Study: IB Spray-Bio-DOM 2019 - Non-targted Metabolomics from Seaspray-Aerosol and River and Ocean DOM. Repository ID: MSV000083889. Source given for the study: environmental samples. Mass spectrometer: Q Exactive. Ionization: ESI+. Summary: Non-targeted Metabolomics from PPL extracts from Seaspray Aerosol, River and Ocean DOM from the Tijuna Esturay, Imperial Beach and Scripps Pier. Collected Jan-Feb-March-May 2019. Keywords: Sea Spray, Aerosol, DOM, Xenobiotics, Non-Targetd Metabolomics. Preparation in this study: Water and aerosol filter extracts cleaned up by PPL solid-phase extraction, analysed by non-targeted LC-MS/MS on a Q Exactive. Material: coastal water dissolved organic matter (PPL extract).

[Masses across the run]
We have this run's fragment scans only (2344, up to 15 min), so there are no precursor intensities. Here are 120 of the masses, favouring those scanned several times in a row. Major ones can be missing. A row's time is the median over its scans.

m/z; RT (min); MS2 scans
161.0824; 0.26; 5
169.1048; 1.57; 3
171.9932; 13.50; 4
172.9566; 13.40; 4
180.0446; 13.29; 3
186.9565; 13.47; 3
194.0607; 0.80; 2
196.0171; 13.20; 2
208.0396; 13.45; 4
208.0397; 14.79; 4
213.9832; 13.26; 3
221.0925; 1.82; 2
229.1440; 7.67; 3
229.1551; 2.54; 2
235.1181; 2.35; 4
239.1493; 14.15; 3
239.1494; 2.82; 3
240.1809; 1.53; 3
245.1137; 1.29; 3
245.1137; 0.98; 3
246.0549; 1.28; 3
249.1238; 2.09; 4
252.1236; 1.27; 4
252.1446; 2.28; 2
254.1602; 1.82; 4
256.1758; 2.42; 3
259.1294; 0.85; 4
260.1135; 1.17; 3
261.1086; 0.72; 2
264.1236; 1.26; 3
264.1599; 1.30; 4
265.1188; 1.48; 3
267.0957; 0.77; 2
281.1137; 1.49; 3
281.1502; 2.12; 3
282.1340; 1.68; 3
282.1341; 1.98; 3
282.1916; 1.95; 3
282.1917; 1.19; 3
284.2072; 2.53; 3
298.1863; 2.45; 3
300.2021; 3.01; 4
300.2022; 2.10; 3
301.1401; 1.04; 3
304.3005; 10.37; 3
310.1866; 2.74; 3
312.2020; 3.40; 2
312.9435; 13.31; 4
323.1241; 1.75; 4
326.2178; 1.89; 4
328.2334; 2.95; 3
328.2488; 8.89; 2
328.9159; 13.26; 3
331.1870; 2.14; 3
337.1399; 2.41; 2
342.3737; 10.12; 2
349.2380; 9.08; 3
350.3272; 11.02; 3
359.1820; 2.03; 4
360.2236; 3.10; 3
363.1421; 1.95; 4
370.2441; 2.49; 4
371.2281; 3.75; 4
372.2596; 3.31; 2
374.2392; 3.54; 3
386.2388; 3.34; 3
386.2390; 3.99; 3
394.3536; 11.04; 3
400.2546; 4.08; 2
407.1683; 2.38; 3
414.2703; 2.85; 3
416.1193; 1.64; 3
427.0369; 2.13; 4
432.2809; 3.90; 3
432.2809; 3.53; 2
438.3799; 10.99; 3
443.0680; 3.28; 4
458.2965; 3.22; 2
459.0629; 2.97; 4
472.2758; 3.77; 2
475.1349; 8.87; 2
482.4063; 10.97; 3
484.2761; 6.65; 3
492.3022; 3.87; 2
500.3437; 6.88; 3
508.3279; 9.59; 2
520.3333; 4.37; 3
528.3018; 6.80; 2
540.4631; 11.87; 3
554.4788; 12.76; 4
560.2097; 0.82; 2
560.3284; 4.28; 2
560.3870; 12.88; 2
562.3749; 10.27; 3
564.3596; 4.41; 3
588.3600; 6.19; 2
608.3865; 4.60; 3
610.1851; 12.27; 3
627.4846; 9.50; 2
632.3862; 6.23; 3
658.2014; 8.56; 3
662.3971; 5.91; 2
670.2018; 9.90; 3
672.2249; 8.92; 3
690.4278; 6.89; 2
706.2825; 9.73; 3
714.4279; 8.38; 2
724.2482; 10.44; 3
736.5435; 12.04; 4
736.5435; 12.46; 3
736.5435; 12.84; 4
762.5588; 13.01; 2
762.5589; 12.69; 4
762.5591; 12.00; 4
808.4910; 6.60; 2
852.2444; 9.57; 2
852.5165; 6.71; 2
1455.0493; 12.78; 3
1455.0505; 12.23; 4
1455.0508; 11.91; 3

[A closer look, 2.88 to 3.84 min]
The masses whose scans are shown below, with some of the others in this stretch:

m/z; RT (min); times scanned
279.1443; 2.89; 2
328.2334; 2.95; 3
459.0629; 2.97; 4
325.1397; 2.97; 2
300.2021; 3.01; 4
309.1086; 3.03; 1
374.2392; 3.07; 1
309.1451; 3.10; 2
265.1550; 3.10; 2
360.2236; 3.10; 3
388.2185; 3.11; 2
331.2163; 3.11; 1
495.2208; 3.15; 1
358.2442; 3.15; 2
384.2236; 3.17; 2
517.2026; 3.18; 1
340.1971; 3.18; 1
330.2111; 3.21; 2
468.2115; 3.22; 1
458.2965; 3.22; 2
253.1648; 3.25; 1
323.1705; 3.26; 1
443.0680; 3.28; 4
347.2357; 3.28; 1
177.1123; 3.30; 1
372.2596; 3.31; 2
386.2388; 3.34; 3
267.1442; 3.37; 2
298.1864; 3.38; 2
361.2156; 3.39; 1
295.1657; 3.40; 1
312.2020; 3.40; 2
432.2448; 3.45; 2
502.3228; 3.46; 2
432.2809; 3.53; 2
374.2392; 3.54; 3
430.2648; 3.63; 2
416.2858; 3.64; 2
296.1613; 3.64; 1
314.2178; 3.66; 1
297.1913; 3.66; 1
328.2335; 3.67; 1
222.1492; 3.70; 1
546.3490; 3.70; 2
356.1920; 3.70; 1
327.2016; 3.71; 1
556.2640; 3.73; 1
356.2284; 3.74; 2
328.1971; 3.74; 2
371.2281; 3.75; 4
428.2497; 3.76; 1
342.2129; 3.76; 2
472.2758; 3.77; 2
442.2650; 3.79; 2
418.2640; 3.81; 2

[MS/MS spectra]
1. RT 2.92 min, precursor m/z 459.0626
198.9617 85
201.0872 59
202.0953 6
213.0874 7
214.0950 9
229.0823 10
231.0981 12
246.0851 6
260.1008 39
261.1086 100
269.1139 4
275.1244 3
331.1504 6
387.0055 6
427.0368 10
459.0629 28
Ranked ion formulas (unconfirmed): C18H20ClN2O8S+, score 0.15.

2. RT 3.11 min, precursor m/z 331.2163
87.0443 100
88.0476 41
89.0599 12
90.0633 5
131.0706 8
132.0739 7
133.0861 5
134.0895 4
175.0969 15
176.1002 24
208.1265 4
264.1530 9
Best ion formula, uncertain: C13H32NO8+. What was isolated is the M+1 isotope of that ion. Confidence 0.70.

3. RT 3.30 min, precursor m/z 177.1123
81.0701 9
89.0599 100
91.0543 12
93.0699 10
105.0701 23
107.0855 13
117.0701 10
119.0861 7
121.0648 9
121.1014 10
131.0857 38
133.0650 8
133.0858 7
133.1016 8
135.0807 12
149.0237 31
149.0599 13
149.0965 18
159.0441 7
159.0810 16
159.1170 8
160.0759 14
Possibly a dimer of the ion at 89.0599. Low-mass fragments fit 89.0599 C4H9O2+.

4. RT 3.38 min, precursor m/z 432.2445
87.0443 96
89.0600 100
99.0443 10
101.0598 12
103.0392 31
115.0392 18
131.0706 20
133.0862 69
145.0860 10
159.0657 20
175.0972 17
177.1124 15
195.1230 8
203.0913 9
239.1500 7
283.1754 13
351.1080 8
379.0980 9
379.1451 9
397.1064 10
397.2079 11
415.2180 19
Best ion formula, uncertain: C17H38NO11+. Confidence 0.70.
Peaks:
- 87.0443 = C4H7O2+
- 89.0600 = C4H9O2+
- 99.0443 = C5H7O2+
- 101.0598 = C5H9O2+
- 103.0392 = C4H7O3+
- 115.0392 = C5H7O3+
- 131.0706 = C6H11O3+
- 145.0860 = C7H13O3+
- 159.0657 = C7H11O4+
- 175.0972 = C8H15O4+
- 177.1124 = C8H17O4+
- 195.1230 = C8H19O5+
- 203.0913 = C9H15O5+
- 239.1500 = C10H23O6+
- 283.1754 = C12H27O7+
- 397.2079 = C17H33O10+ (H2O + NH3 lost)
- 415.2180 = C17H35O11+ (NH3 lost)
Structure candidates for C17H34O11 [M+NH4]+, most likely first:
- O=C(O)OCCOCCOCCOCCOCCOCCOCCOCCO: 0.07
- O=C(O)C(O)COCCOCCOCCOCCOCCOCCOCCO: 0.03
- none of these: 0.90

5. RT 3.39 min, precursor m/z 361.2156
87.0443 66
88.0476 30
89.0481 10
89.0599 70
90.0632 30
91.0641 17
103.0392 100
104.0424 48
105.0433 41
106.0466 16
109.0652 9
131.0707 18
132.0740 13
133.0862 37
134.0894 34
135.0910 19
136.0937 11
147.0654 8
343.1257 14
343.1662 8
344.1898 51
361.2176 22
Mass differences fit NH3 to 344.1898. Ranked ion formulas (unconfirmed): C17H33N2O4S+, score 0.50. Top candidate: [M+H]+ of C17H32N2O4S. Under C17H33N2O4S+: fragment formulas: 344.1898 C17H30NO4S+, 147.0654 C6H11O4+, 135.0910 C8H11N2+, 131.0707 C6H11O3+, 109.0652 C7H9O+, 103.0392 C4H7O3+, 87.0443 C4H7O2+.

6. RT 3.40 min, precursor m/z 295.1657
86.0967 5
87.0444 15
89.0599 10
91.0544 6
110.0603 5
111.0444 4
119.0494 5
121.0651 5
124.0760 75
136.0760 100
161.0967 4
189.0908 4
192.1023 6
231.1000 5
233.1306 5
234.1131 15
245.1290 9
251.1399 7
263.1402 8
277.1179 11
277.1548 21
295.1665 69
[M+H]+ of C15H22N2O4; a weak lead is H-Tyr-Leu-OH, CC(C)CC(NC(=O)C(N)Cc1ccc(O)cc1)C(=O)O or something close to it. Confidence 0.54.
Peaks:
- 86.0967 = C5H12N+
- 87.0444 = C4H7O2+
- 91.0544 = C7H7+
- 110.0603 = C6H8NO+
- 111.0444 = C6H7O2+
- 119.0494 = C8H7O+
- 121.0651 = C8H9O+
- 124.0760 = C7H10NO+
- 136.0760 = C8H10NO+
- 161.0967 = C11H13O+
- 189.0908 = C12H13O2+
- 192.1023 = C11H14NO2+
- 234.1131 = C13H16NO3+ (C2H7NO lost)
- 245.1290 = C14H17N2O2+
- 251.1399 = C13H19N2O3+ (C2H4O lost)
- 263.1402 = C14H19N2O3+ (CH4O lost)
- 277.1548 = C15H21N2O3+ (H2O lost)
- 295.1665 = C15H23N2O4+ (precursor)

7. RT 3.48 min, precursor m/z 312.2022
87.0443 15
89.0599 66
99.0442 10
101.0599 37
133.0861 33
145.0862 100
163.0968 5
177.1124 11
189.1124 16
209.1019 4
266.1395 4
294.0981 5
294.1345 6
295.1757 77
Ion C13H30NO7+, likely [M+NH4]+ of C13H26O7; structure open. Confidence 0.97.
Peaks:
- 87.0443 = C4H7O2+
- 89.0599 = C4H9O2+
- 99.0442 = C5H7O2+
- 101.0599 = C5H9O2+
- 145.0862 = C7H13O3+
- 163.0968 = C7H15O4+
- 177.1124 = C8H17O4+
- 209.1019 = C8H17O6+
- 295.1757 = C13H27O7+ (NH3 lost)
Structure candidates for C13H26O7 [M+NH4]+, most likely first:
- CCOC(=O)CCOCCOCCOCCOCCO: 0.41
- 1,4,7,10,13,16-hexaoxacyclooctadec-2-ylmethanol, OCC1COCCOCCOCCOCCOCCO1: 0.05
- O=CCCOCCOCCOCCOCCOCCO (in silico): 0.03
- none of these: 0.51

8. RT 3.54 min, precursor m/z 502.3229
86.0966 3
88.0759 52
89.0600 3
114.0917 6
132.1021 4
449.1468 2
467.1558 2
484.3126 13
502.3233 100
Ion C22H48NO11+, likely [M+H]+ of C22H47NO11; structure open. Confidence 0.95.
Peaks:
- 86.0966 = C5H12N+
- 88.0759 = C4H10NO+
- 89.0600 = C4H9O2+
- 114.0917 = C6H12NO+
- 132.1021 = C6H14NO2+
- 484.3126 = C22H46NO10+ (H2O lost)
- 502.3233 = C22H48NO11+ (precursor)
Structure candidates for C22H47NO11 [M+H]+, most likely first:
- NCCOCCOCCOCCOCCOCCOCCOCCOCCOCCOCCO: 0.10
- none of these: 0.90

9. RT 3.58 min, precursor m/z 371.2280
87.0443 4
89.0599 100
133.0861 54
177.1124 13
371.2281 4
The ion is C16H35O9+. Confidence 0.99.
Peaks:
- 89.0599 = C4H9O2+
- 177.1124 = C8H17O4+
- 371.2281 = C16H35O9+ (precursor)

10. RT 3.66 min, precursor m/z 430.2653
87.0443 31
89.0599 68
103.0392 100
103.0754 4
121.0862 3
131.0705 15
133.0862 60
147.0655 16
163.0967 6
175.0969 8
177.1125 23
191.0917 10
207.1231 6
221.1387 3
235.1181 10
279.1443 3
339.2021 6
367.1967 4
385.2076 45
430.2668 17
Ion C18H40NO10+, likely [M+NH4]+ of C18H36O10; structure open. Confidence 0.94.
Peaks:
- 87.0443 = C4H7O2+
- 89.0599 = C4H9O2+
- 103.0392 = C4H7O3+
- 131.0705 = C6H11O3+
- 147.0655 = C6H11O4+
- 163.0967 = C7H15O4+
- 175.0969 = C8H15O4+
- 177.1125 = C8H17O4+
- 191.0917 = C8H15O5+
- 207.1231 = C9H19O5+
- 235.1181 = C10H19O6+
- 339.2021 = C15H31O8+ (C3H9NO2 lost)
- 367.1967 = C16H31O9+
- 385.2076 = C16H33O10+ (C2H7N lost)
- 430.2668 = C18H40NO10+ (precursor)
Structure candidates for C18H36O10 [M+NH4]+, most likely first:
- CCOC(=O)COCCOCCOCCOCCOCCOCCOCCO: 0.35
- COC(=O)CCOCCOCCOCCOCCOCCOCCOCCO: 0.13
- none of these: 0.52

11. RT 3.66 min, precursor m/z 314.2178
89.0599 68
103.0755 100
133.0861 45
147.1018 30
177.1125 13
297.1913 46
Likely hexaethylene glycol monomethyl ether, COCCOCCOCCOCCOCCOCCO (C13H28O7, [M+NH4]+). Confidence 0.80. Class: Organooxygen compounds.
Peaks:
- 89.0599 = C4H9O2+
- 103.0755 = C5H11O2+ (piece *CCOCCOC)
- 147.1018 = C7H15O3+ (piece *CCOCCOCCOC)
- 297.1913 = C13H29O7+ (NH3 lost)
Structure candidates for C13H28O7 [M+NH4]+, most likely first:
- hexaethylene glycol monomethyl ether, COCCOCCOCCOCCOCCOCCO: 0.80
- none of these: 0.20

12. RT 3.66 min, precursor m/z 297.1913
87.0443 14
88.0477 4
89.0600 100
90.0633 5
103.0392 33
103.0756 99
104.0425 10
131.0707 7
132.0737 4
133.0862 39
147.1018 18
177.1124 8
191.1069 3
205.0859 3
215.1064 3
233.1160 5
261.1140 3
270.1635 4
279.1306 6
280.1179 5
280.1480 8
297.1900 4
Appears at about the same time as scan 11, and the two masses fit one molecule, C13H28O7, as [M+NH4]+ there and [M+H]+ here. [M+H]+ of C13H28O7; best candidate, uncertain: hexaethylene glycol monomethyl ether, COCCOCCOCCOCCOCCOCCO. Confidence 0.53. Class: Organooxygen compounds.
Peaks:
- 87.0443 = C4H7O2+
- 89.0600 = C4H9O2+
- 103.0392 = C4H7O3+
- 103.0756 = C5H11O2+
- 131.0707 = C6H11O3+
- 147.1018 = C7H15O3+
- 177.1124 = C8H17O4+
- 297.1900 = C13H29O7+ (precursor)
Structure candidates for C13H28O7 [M+H]+, most likely first:
- hexaethylene glycol monomethyl ether, COCCOCCOCCOCCOCCOCCO: 0.53
- none of these: 0.47

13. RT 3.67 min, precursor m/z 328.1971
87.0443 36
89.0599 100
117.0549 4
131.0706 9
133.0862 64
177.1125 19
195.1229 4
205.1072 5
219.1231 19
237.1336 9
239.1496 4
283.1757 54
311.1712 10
[M+NH4]+ of C13H26O8; best candidate, uncertain: O=COCCOCCOCCOCCOCCOCCO. Confidence 0.69.
Peaks:
- 87.0443 = C4H7O2+
- 89.0599 = C4H9O2+
- 131.0706 = C6H11O3+
- 177.1125 = C8H17O4+
- 195.1229 = C8H19O5+
- 219.1231 = C10H19O5+
- 237.1336 = C10H21O6+ (C3H9NO2 lost)
- 283.1757 = C12H27O7+ (CH3NO lost)
- 311.1712 = C13H27O8+ (NH3 lost)
Structure candidates for C13H26O8 [M+NH4]+, most likely first:
- O=COCCOCCOCCOCCOCCOCCO: 0.69
- none of these: 0.31

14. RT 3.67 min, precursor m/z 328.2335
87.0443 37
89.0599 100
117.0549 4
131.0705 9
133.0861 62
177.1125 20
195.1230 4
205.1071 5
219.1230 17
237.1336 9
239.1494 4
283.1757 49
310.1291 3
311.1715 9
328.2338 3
[M+NH4]+ of C14H30O7; best candidate, uncertain: CCOCCOCCOCCOCCOCCOCCO. Confidence 0.59.
Peaks:
- 87.0443 = C4H7O2+
- 89.0599 = C4H9O2+
- 131.0705 = C6H11O3+
- 177.1125 = C8H17O4+
- 283.1757 = C12H27O7+ (C2H7N lost)
- 328.2338 = C14H34NO7+ (precursor)
Structure candidates for C14H30O7 [M+NH4]+, most likely first:
- CCOCCOCCOCCOCCOCCOCCO: 0.59
- none of these: 0.41

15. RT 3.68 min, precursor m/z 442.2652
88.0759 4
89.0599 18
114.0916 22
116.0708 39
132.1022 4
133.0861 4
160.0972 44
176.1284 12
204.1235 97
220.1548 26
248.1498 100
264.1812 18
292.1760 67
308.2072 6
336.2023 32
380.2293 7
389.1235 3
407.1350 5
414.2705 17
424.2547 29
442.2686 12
Best ion formula, uncertain: C19H40NO10+. Confidence 0.84.
Peaks:
- 88.0759 = C4H10NO+
- 89.0599 = C4H9O2+
- 114.0916 = C6H12NO+
- 116.0708 = C5H10NO2+
- 132.1022 = C6H14NO2+
- 160.0972 = C7H14NO3+
- 176.1284 = C8H18NO3+
- 204.1235 = C9H18NO4+
- 220.1548 = C10H22NO4+
- 248.1498 = C11H22NO5+
- 264.1812 = C12H26NO5+
- 292.1760 = C13H26NO6+
- 308.2072 = C14H30NO6+
- 336.2023 = C15H30NO7+
- 380.2293 = C17H34NO8+ (C2H6O2 lost)
- 414.2705 = C18H40NO9+ (CO lost)
- 424.2547 = C19H38NO9+ (H2O lost)
- 442.2686 = C19H40NO10+ (precursor)

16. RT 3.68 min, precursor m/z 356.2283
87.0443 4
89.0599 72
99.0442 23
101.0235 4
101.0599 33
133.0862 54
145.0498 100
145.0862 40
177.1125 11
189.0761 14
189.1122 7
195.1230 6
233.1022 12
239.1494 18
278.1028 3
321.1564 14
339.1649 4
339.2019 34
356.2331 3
[M+NH4]+ of C15H30O8; best candidate, uncertain: CCOC(=O)CCOCCOCCOCCOCCOCCO. Confidence 0.52.
Peaks:
- 87.0443 = C4H7O2+
- 89.0599 = C4H9O2+
- 99.0442 = C5H7O2+
- 101.0235 = C4H5O3+
- 101.0599 = C5H9O2+
- 145.0498 = C6H9O4+
- 145.0862 = C7H13O3+
- 177.1125 = C8H17O4+
- 189.0761 = C8H13O5+
- 189.1122 = C9H17O4+
- 195.1230 = C8H19O5+
- 239.1494 = C10H23O6+
- 339.2019 = C15H31O8+ (NH3 lost)
Structure candidates for C15H30O8 [M+NH4]+, most likely first:
- CCOC(=O)CCOCCOCCOCCOCCOCCO: 0.52
- none of these: 0.48

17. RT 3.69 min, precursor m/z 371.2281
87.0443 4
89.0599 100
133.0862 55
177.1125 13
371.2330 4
The ion is C16H35O9+. Possibly formed in the source. Confidence 0.99.
Peaks:
- 89.0599 = C4H9O2+
- 177.1125 = C8H17O4+

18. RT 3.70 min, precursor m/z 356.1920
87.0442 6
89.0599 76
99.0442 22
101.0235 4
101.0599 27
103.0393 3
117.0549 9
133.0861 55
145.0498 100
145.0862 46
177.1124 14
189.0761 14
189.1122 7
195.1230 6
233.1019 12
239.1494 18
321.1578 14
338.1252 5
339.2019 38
Best ion formula, uncertain: C14H30NO9+. Confidence 0.51.
Peaks:
- 87.0442 = C4H7O2+
- 89.0599 = C4H9O2+
- 99.0442 = C5H7O2+
- 101.0599 = C5H9O2+
- 117.0549 = C5H9O3+
- 145.0498 = C6H9O4+
- 145.0862 = C7H13O3+
- 177.1124 = C8H17O4+
- 189.0761 = C8H13O5+
- 189.1122 = C9H17O4+
- 195.1230 = C8H19O5+
- 239.1494 = C10H23O6+

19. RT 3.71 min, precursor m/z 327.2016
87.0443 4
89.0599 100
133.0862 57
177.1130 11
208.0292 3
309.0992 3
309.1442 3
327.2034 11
[M+H]+ of C14H30O8; probably heptaethylene glycol, OCCOCCOCCOCCOCCOCCOCCO or a near isomer. Confidence 0.70.
Peaks:
- 87.0443 = C4H7O2+
- 89.0599 = C4H9O2+
- 177.1130 = C8H17O4+
- 327.2034 = C14H31O8+ (precursor)
Structure candidates for C14H30O8 [M+H]+, most likely first:
- heptaethylene glycol, OCCOCCOCCOCCOCCOCCOCCO: 0.14
- none of these: 0.86

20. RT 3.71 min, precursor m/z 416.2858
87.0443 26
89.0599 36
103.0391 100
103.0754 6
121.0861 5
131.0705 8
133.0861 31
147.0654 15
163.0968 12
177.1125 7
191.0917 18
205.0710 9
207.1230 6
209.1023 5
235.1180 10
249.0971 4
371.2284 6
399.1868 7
Ion C18H42NO9+, likely [M+NH4]+ of C18H38O9; structure open. Confidence 0.74.
Peaks:
- 87.0443 = C4H7O2+
- 89.0599 = C4H9O2+
- 103.0391 = C4H7O3+
- 103.0754 = C5H11O2+
- 121.0861 = C5H13O3+
- 131.0705 = C6H11O3+
- 147.0654 = C6H11O4+
- 163.0968 = C7H15O4+
- 177.1125 = C8H17O4+
- 191.0917 = C8H15O5+
- 205.0710 = C8H13O6+
- 207.1230 = C9H19O5+
- 209.1023 = C8H17O6+
- 371.2284 = C16H35O9+ (C2H7N lost)

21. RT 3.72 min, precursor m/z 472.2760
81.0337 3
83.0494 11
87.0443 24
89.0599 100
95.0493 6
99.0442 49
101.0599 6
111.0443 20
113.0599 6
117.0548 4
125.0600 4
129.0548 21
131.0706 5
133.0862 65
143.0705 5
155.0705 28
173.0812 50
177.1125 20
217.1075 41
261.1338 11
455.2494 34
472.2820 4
Ion C20H42NO11+, likely [M+NH4]+ of C20H38O11; structure open. Confidence 0.93.
Peaks:
- 83.0494 = C5H7O+
- 87.0443 = C4H7O2+
- 89.0599 = C4H9O2+
- 95.0493 = C6H7O+
- 99.0442 = C5H7O2+
- 101.0599 = C5H9O2+
- 111.0443 = C6H7O2+
- 113.0599 = C6H9O2+
- 117.0548 = C5H9O3+
- 125.0600 = C7H9O2+
- 129.0548 = C6H9O3+
- 131.0706 = C6H11O3+
- 143.0705 = C7H11O3+
- 155.0705 = C8H11O3+
- 173.0812 = C8H13O4+
- 177.1125 = C8H17O4+
- 217.1075 = C10H17O5+
- 455.2494 = C20H39O11+ (NH3 lost)
Structure candidates for C20H38O11 [M+NH4]+, most likely first:
- OCCOCCOCCOCCOC1COC2C(OCCOCCOCCO)COC12 (in silico): 0.12
- OCCOCCOCCOCCOC=COC=COCCOCCOCCOCCO (in silico): 0.03
- none of these: 0.85

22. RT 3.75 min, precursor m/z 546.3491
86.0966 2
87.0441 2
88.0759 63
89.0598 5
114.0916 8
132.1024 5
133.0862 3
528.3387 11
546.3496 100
Ion C24H52NO12+, likely [M+H]+ of C24H51NO12; structure open. Confidence 0.92.
Peaks:
- 88.0759 = C4H10NO+
- 89.0598 = C4H9O2+
- 114.0916 = C6H12NO+
- 132.1024 = C6H14NO2+
- 528.3387 = C24H50NO11+ (H2O lost)
- 546.3496 = C24H52NO12+ (precursor)
Structure candidates for C24H51NO12 [M+H]+, most likely first:
- NCCOCCOCCOCCOCCOCCOCCOCCOCCOCCOCCOCCO: 0.17
- OCCNCCOCCOCCOCCOCCOCCOCCOCCOCCOCCOCCO (in silico): 0.04
- none of these: 0.79

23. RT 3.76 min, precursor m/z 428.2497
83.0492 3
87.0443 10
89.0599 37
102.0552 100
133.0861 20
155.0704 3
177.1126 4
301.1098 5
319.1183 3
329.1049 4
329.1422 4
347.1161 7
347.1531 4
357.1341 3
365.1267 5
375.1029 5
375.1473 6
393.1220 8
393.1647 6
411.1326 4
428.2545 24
Ion C18H38NO10+, likely [M+H]+ of C18H37NO10; structure open. Confidence 0.83.
Peaks:
- 87.0443 = C4H7O2+
- 89.0599 = C4H9O2+
- 102.0552 = C4H8NO2+
- 177.1126 = C8H17O4+
- 428.2545 = C18H38NO10+ (precursor)
Structure candidates for C18H37NO10 [M+H]+, most likely first:
- NC(=O)COCCOCCOCCOCCOCCOCCOCCOCCO (in silico): 0.06
- CNC(=O)OCCOCCOCCOCCOCCOCCOCCOCCO (in silico): 0.06
- none of these: 0.88

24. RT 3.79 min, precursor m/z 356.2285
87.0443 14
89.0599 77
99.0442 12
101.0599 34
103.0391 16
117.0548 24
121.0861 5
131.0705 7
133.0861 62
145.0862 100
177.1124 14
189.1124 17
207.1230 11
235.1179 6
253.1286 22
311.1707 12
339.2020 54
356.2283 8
Ion C15H34NO8+, likely [M+NH4]+ of C15H30O8; structure open. Confidence 0.91.
Peaks:
- 87.0443 = C4H7O2+
- 89.0599 = C4H9O2+
- 99.0442 = C5H7O2+
- 101.0599 = C5H9O2+
- 103.0391 = C4H7O3+
- 117.0548 = C5H9O3+
- 121.0861 = C5H13O3+
- 131.0705 = C6H11O3+
- 145.0862 = C7H13O3+
- 177.1124 = C8H17O4+
- 189.1124 = C9H17O4+
- 207.1230 = C9H19O5+
- 253.1286 = C10H21O7+
- 311.1707 = C13H27O8+ (C2H7N lost)
- 339.2020 = C15H31O8+ (NH3 lost)
- 356.2283 = C15H34NO8+ (precursor)
Structure candidates for C15H30O8 [M+NH4]+, most likely first:
- OCCOCCOCCOCCOCCOCCOCC1CO1: 0.12
- O=CCCOCCOCCOCCOCCOCCOCCO (in silico): 0.06
- CC(=O)COCCOCCOCCOCCOCCOCCO (in silico): 0.04
- none of these: 0.78

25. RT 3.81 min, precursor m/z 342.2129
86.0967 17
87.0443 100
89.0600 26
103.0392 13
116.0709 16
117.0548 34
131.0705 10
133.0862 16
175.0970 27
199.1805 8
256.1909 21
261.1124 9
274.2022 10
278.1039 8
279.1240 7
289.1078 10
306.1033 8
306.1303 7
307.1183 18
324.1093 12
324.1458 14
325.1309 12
Best ion formula, uncertain: C14H32NO8+. Confidence 0.81.
Peaks:
- 86.0967 = C5H12N+
- 87.0443 = C4H7O2+
- 89.0600 = C4H9O2+
- 103.0392 = C4H7O3+
- 116.0709 = C5H10NO2+
- 117.0548 = C5H9O3+
- 131.0705 = C6H11O3+
- 175.0970 = C8H15O4+
Structure candidates for C14H28O8 [M+NH4]+, most likely first:
- formylmethyl hexaethylene glycol, O=CCOCCOCCOCCOCCOCCOCCO: 0.29
- none of these: 0.71

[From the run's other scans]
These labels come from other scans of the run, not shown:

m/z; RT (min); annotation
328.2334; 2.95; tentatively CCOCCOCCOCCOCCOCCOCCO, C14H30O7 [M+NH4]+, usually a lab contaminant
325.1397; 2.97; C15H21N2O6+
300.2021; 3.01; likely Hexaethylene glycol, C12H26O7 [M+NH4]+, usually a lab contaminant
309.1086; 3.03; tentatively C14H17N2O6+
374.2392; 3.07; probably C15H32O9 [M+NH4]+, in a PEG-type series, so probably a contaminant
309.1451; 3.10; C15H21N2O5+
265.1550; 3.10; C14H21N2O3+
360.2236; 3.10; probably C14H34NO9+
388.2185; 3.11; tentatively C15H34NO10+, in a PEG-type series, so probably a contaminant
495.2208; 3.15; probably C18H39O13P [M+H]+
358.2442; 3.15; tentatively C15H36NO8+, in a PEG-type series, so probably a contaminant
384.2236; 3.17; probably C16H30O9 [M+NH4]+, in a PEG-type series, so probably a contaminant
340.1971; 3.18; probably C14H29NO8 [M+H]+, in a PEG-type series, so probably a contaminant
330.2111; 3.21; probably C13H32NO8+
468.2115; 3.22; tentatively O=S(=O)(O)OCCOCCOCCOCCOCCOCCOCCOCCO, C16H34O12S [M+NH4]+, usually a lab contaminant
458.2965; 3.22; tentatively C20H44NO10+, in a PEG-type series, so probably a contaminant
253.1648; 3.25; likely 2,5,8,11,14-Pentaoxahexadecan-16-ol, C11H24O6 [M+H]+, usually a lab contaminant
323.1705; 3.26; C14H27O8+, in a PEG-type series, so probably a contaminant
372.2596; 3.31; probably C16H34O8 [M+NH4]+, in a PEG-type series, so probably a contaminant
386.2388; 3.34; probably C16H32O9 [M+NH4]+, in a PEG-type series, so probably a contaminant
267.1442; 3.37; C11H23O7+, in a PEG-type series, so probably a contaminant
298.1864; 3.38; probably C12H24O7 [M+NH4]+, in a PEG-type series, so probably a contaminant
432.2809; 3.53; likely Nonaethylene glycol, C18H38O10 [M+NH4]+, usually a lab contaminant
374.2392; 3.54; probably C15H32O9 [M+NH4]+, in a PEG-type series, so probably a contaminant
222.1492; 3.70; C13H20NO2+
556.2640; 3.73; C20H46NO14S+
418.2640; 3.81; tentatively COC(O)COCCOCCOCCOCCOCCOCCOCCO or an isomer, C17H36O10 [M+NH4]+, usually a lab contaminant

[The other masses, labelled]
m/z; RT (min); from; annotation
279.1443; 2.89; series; probably an ethoxylated polymer, one of a series with steps of C2H4O
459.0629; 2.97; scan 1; unlabelled
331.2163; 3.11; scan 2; perhaps an isotope peak of C13H32NO8+
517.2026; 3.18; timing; probably [M+Na]+ of the molecule that gives 495.2208 (C18H39O13P)
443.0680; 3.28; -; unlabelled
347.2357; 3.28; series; probably an ethoxylated polymer, one of a series with steps of C2H4O
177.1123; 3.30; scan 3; unlabelled
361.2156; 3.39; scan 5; unlabelled
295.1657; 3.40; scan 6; tentatively H-Tyr-Leu-OH or an isomer, C15H22N2O4 [M+H]+
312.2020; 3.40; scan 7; probably C13H26O7 [M+NH4]+, in a PEG-type series, so probably a contaminant
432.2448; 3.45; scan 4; tentatively C17H38NO11+, in a PEG-type series, so probably a contaminant
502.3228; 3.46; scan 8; probably C22H47NO11 [M+H]+, in a PEG-type series, so probably a contaminant
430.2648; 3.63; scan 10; probably C18H36O10 [M+NH4]+, in a PEG-type series, so probably a contaminant
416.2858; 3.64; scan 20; probably C18H38O9 [M+NH4]+, in a PEG-type series, so probably a contaminant
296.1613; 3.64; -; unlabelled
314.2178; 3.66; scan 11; likely hexaethylene glycol monomethyl ether, C13H28O7 [M+NH4]+, usually a lab contaminant
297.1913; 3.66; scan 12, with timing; probably [M+H]+ of the molecule that gives 314.2178 (likely hexaethylene glycol monomethyl ether), usually a lab contaminant
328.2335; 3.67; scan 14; tentatively CCOCCOCCOCCOCCOCCOCCO, C14H30O7 [M+NH4]+, usually a lab contaminant
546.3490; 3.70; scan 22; probably C24H51NO12 [M+H]+, in a PEG-type series, so probably a contaminant
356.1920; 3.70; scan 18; tentatively C14H30NO9+, in a PEG-type series, so probably a contaminant
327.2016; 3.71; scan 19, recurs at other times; likely heptaethylene glycol or an isomer, C14H30O8 [M+H]+, usually a lab contaminant (perhaps background, or a peak's tail)
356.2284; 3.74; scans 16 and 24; tentatively CCOC(=O)CCOCCOCCOCCOCCOCCO, C15H30O8 [M+NH4]+, usually a lab contaminant
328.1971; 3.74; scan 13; tentatively O=COCCOCCOCCOCCOCCOCCO, C13H26O8 [M+NH4]+, usually a lab contaminant
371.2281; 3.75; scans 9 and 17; C16H35O9+, in a PEG-type series, so probably a contaminant
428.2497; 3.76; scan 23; probably C18H37NO10 [M+H]+, in a PEG-type series, so probably a contaminant
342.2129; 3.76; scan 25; tentatively C14H32NO8+, in a PEG-type series, so probably a contaminant
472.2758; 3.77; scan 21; probably C20H38O11 [M+NH4]+, in a PEG-type series, so probably a contaminant
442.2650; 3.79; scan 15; tentatively C19H40NO10+, in a PEG-type series, so probably a contaminant

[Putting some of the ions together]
- At 3.15 min, 2 masses probably come from one molecule, C18H39O13P: 495.2208 [M+H]+ and 517.2026 [M+Na]+.
- At 3.66 min, 2 masses probably come from one molecule, likely hexaethylene glycol monomethyl ether (C13H28O7), usually a lab contaminant: 314.2178 [M+NH4]+ and 297.1913 [M+H]+.